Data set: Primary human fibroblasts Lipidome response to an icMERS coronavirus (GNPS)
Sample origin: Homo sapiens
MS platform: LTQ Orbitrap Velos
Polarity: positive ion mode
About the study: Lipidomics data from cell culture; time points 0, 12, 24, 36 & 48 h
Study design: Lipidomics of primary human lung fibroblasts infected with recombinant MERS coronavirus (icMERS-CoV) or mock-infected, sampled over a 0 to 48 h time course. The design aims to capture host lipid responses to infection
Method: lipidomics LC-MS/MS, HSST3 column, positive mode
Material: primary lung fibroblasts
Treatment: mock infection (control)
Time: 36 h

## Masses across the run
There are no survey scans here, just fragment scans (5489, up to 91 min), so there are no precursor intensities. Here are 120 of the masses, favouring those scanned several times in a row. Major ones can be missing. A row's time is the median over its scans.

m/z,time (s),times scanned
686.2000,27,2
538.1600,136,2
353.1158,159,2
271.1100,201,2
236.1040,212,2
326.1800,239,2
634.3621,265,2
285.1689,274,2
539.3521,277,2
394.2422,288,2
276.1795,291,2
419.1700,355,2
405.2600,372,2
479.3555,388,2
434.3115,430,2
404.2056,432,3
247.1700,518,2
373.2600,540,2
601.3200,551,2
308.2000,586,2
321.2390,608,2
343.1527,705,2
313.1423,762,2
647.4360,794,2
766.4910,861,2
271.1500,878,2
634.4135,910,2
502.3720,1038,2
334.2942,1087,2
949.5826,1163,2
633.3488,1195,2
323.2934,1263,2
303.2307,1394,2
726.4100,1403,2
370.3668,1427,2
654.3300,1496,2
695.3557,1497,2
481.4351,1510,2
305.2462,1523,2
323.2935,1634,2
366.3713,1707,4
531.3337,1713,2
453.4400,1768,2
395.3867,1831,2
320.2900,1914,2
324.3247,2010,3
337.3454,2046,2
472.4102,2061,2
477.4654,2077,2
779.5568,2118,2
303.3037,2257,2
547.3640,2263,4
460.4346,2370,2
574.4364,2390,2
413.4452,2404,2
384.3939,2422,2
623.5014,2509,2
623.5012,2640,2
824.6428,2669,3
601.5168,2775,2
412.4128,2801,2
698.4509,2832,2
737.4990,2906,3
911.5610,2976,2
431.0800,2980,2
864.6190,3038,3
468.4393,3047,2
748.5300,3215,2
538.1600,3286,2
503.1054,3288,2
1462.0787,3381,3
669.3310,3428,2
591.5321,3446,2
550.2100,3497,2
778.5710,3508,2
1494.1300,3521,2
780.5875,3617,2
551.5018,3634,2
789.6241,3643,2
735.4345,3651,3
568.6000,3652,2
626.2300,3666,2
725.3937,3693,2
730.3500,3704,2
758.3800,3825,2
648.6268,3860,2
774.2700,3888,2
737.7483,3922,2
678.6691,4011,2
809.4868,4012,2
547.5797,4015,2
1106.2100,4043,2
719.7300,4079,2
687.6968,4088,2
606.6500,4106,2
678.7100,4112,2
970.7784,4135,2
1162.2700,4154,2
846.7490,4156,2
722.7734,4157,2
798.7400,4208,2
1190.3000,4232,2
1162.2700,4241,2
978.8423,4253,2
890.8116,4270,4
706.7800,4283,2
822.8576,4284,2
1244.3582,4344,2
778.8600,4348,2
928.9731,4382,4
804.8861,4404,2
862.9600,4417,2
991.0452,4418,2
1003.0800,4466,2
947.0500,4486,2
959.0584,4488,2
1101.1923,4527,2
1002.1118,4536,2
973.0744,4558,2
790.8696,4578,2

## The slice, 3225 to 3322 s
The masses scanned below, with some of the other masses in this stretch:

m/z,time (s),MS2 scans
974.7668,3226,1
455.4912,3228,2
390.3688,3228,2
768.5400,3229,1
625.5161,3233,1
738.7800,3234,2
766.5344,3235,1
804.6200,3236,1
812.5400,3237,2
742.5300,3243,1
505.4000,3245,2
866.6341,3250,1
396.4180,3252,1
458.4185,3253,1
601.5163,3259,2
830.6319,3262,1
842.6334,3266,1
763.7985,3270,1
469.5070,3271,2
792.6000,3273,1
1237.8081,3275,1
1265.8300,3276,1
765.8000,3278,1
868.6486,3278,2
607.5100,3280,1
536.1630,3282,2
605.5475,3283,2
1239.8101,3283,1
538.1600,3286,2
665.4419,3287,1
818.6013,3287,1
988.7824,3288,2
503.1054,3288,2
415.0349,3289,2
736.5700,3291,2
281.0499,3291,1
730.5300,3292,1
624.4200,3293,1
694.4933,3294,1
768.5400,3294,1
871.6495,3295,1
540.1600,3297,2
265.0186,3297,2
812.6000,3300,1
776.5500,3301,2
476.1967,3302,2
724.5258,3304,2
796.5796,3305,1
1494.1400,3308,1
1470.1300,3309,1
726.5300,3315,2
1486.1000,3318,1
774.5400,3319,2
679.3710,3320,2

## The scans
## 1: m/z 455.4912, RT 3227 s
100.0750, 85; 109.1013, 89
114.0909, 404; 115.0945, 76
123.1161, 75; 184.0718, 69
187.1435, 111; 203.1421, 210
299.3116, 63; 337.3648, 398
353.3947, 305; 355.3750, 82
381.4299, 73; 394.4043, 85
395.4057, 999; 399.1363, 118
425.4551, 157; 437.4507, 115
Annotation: By mass alone: 123.1161 C9H15+, 109.1013 C8H13+. Formula: undetermined. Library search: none.

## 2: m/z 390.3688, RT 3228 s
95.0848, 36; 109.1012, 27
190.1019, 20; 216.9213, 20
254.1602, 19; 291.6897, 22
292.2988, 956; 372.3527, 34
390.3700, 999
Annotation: Candidate ion formulas, none certain: C26H48NO+ 0.32. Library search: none.

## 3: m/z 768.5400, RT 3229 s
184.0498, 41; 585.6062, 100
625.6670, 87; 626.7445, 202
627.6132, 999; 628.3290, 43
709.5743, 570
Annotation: Tentative composition C43H77NO8P+. The selected precursor is its M+2 isotope peak.

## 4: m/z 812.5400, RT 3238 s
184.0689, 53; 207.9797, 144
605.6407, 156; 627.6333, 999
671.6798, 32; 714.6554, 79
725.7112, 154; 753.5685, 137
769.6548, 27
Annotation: Tentative composition C44H79NO10P+. Some main peaks are unassigned, so the spectrum may be mixed.

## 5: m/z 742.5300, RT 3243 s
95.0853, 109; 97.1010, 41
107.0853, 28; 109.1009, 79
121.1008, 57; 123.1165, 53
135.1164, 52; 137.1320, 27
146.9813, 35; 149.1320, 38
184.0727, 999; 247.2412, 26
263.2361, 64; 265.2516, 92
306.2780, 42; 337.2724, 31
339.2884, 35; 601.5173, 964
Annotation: Ion formula C41H77NO8P+; adduct and structure open. Confidence 1.00. Likely class: Glycerophospholipids.
Annotated peaks:
  m/z 95.0853 C7H11+
  m/z 97.1010 C7H13+
  m/z 109.1009 C8H13+
  m/z 121.1008 C9H13+
  m/z 123.1165 C9H15+
  m/z 135.1164 C10H15+
  m/z 184.0727 C5H15NO4P+
  m/z 263.2361 C18H31O+
  m/z 265.2516 C18H33O+
  m/z 306.2780 C20H36NO+
  m/z 601.5173 C39H69O4+

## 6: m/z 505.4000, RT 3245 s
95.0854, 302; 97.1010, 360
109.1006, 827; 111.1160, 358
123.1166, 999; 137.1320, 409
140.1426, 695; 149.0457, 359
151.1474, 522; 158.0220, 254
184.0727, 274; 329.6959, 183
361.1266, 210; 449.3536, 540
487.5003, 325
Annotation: By mass alone: 151.1474 C11H19+, 140.1426 C9H18N+, 137.1320 C10H17+, 123.1166 C9H15+, 111.1160 C8H15+, 109.1006 C8H13+, 97.1010 C7H13+, 95.0854 C7H11+. Candidate ion formulas, none certain: C30H53N2O4+ 0.14. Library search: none.

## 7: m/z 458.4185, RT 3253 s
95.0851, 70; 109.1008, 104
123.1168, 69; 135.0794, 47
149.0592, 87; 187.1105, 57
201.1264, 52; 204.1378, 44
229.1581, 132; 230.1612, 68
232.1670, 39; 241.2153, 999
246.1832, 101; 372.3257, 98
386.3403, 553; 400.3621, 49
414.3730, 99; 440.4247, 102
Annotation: Likely formula C27H52O4 ([M+NH4]+, ion C27H56NO4+). Confidence 0.83. Likely class: Fatty Acyls.
Annotated peaks:
  m/z 95.0851 C7H11+
  m/z 109.1008 C8H13+
  m/z 123.1168 C9H15+
  m/z 135.0794 C9H11O+
  m/z 241.2153 C15H29O2+

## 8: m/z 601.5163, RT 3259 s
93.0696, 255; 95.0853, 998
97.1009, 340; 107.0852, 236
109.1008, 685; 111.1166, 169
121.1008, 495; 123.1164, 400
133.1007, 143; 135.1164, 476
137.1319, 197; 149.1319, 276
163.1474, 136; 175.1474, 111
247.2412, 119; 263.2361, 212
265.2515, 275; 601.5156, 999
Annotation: Likely formula C39H70O5 ([M+H-H2O]+, ion C39H69O4+). Confidence 0.84.
Annotated peaks:
  m/z 93.0696 C7H9+
  m/z 95.0853 C7H11+
  m/z 97.1009 C7H13+
  m/z 107.0852 C8H11+
  m/z 109.1008 C8H13+
  m/z 111.1166 C8H15+
  m/z 121.1008 C9H13+
  m/z 123.1164 C9H15+
  m/z 133.1007 C10H13+
  m/z 135.1164 C10H15+
  m/z 137.1319 C10H17+
  m/z 149.1319 C11H17+
  m/z 163.1474 C12H19+
  m/z 175.1474 C13H19+
  m/z 247.2412 C18H31+
  m/z 263.2361 C18H31O+
  m/z 265.2515 C18H33O+
  m/z 601.5156 precursor

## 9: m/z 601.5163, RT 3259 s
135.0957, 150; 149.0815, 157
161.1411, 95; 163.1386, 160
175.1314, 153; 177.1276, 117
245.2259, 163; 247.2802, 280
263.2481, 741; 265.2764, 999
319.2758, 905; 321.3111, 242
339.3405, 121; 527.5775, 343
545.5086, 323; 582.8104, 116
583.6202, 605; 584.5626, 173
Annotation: Tentative composition C39H69O4+. This scan alone may not settle the call. Some main peaks are unassigned, so the spectrum may be mixed.

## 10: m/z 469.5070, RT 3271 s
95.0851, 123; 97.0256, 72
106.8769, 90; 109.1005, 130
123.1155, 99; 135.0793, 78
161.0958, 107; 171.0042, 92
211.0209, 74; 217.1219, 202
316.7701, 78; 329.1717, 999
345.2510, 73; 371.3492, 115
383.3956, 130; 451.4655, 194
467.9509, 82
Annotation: By mass alone: 109.1005 C8H13+, 95.0851 C7H11+. Formula: undetermined. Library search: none.

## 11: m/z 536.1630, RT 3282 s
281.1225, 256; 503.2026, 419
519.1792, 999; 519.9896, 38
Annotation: Likely siloxane background ion. This scan alone may not settle the call. Confidence 0.93.

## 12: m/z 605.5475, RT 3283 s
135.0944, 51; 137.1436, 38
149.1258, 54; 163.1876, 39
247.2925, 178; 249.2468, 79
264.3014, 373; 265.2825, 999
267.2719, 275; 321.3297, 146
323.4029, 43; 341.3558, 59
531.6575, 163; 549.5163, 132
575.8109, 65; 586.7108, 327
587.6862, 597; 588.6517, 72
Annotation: Ion formula C39H73O4+; adduct and structure open. This scan alone may not settle the call. Some main peaks are unassigned, so the spectrum may be mixed.

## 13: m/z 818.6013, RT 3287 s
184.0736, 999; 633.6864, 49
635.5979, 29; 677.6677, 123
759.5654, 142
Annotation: Lipid: PC O-40:7 (C48H84NO7P, [M+H]+).
Annotated peaks:
  m/z 184.0736 C5H15NO4P+
  m/z 759.5654 C46H80O6P+ (C2H5NO lost)

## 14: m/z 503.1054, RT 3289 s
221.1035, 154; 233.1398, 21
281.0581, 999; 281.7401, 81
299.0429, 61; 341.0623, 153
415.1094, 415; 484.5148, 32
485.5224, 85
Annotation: Likely siloxane background ion. This scan alone may not settle the call. Confidence 0.93.

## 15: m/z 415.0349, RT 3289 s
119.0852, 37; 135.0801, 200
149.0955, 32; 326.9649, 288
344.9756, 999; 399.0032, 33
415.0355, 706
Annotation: Likely inorganic or metal-containing ion. Confidence 0.80.

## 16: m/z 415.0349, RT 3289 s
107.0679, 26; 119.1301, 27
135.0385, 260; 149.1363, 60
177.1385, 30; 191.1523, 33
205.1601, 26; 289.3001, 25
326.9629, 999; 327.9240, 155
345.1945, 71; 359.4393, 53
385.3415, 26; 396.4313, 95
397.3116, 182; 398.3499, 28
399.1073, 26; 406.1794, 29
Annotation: Likely inorganic or metal-containing ion. This scan alone may not settle the call. Confidence 0.78.

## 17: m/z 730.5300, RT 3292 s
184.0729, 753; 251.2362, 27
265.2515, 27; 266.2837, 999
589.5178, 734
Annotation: Ion formula C40H77NO8P+; adduct and structure open. Confidence 0.99. Likely class: Glycerophospholipids.
Annotated peaks:
  m/z 184.0729 C5H15NO4P+
  m/z 266.2837 C18H36N+
  m/z 589.5178 C38H69O4+

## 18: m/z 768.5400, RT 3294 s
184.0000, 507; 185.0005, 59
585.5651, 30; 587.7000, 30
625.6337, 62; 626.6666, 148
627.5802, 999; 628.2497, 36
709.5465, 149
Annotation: Tentative composition C43H77NO8P+. The selected precursor is its M+2 isotope peak.

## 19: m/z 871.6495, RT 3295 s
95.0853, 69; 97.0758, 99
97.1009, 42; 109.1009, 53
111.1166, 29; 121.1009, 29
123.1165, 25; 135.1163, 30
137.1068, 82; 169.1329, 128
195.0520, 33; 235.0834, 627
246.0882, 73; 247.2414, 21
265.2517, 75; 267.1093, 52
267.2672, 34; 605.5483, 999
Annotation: By mass alone: 137.1068 C8H13N2+, 109.1009 C8H13+, 97.0758 C5H9N2+, 95.0853 C7H11+. Formula: undetermined. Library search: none.

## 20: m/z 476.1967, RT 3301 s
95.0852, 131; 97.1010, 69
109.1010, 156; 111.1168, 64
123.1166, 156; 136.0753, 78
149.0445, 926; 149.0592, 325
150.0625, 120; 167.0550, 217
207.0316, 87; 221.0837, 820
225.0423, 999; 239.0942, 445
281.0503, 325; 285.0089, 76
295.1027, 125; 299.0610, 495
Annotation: By mass alone: 123.1166 C9H15+, 111.1168 C8H15+, 109.1010 C8H13+, 97.1010 C7H13+, 95.0852 C7H11+. Formula: undetermined. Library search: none.

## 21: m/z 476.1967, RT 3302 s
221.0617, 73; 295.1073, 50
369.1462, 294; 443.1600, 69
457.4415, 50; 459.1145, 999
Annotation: Likely siloxane background ion. This scan alone may not settle the call. Confidence 0.93.

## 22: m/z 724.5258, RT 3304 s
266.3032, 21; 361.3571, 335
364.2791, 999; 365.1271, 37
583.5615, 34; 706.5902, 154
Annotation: Tentative composition C41H75NO7P+. This scan alone may not settle the call.

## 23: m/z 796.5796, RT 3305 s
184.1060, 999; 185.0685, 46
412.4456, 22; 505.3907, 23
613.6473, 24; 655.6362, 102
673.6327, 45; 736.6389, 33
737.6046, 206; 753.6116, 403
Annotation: Tentative composition C45H83NO8P+. Some main peaks are unassigned, so the spectrum may be mixed.

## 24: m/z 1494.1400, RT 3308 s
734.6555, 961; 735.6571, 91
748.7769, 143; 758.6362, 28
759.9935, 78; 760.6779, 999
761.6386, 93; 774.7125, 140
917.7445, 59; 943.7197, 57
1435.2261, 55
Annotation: Tentative composition C80H164N2NaO16P2+. This ion alone may not settle the call. Some main peaks are unassigned, so the spectrum may be mixed.

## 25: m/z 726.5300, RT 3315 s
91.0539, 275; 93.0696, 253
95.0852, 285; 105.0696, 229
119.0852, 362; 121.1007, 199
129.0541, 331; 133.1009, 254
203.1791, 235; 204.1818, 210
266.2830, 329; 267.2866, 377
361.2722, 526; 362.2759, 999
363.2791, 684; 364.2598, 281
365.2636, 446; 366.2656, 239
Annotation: Tentative composition C41H75NO7P+. The selected precursor is its M+2 isotope peak. Confidence 0.75.

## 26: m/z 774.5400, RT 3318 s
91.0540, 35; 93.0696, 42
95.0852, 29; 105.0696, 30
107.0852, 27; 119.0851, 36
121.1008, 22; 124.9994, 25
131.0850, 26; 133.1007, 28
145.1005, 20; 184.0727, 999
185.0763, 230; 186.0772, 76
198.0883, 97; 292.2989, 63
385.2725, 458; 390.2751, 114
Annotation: Ion formula C45H77NO7P+; adduct and structure open. Confidence 0.99. Likely class: Glycerophospholipids.
Annotated peaks:
  m/z 93.0696 C7H9+
  m/z 184.0727 C5H15NO4P+
  m/z 198.0883 C6H17NO4P+
  m/z 292.2989 C20H38N+
  m/z 390.2751 C20H41NO4P+

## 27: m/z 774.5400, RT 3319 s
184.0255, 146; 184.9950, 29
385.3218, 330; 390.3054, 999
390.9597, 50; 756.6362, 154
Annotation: Ion formula C45H77NO7P+; adduct and structure open. Confidence 0.97. Likely class: Glycerophospholipids. This scan alone may not settle the call.

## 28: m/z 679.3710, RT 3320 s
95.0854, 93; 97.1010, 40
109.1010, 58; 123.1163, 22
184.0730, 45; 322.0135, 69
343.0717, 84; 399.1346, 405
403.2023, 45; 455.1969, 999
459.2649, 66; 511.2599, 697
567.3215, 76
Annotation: By mass alone: 109.1010 C8H13+, 95.0854 C7H11+. Formula: undetermined. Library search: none.

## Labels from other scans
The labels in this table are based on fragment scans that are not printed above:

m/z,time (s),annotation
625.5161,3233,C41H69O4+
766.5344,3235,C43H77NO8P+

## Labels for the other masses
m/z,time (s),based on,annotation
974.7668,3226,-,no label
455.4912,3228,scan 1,no label
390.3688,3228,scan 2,no label
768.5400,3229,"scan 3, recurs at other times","perhaps an isotope peak of C43H77NO8P+ (perhaps background, or a peak's tail)"
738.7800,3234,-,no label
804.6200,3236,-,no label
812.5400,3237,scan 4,tentatively C44H79NO10P+ (the spectrum may be mixed)
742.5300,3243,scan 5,C41H77NO8P+
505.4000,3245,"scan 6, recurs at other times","no label (perhaps background, or a peak's tail)"
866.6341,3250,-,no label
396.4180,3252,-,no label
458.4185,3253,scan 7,probably C27H52O4 [M+NH4]+
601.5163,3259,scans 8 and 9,probably C39H70O5 [M+H-H2O]+
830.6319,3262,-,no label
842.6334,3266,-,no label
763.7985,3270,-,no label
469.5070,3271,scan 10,no label
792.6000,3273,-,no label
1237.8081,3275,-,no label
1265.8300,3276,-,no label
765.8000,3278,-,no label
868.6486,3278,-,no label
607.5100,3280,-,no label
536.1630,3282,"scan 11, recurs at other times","probably a siloxane background ion (perhaps background, or a peak's tail)"
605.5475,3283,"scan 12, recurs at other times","probably C39H73O4+ (the spectrum may be mixed) (perhaps background, or a peak's tail)"
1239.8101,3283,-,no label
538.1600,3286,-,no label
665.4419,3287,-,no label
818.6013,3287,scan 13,"PC O-40:7, C48H84NO7P [M+H]+"
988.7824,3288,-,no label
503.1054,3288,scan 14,probably a siloxane background ion
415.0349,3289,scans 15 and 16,probably an inorganic or metal-containing ion
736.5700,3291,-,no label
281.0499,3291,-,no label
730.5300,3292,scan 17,C40H77NO8P+
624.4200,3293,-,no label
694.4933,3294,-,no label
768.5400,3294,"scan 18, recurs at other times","perhaps an isotope peak of C43H77NO8P+ (perhaps background, or a peak's tail)"
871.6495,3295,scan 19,no label
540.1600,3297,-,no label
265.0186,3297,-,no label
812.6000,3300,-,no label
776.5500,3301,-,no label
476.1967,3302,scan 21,probably a siloxane background ion
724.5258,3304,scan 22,tentatively C41H75NO7P+
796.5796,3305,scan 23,tentatively C45H83NO8P+ (the spectrum may be mixed)
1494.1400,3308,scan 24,tentatively C80H164N2NaO16P2+ (the spectrum may be mixed)
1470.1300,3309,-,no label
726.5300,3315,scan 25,perhaps an isotope peak of C41H75NO7P+
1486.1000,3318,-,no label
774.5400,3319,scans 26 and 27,C45H77NO7P+
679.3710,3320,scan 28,no label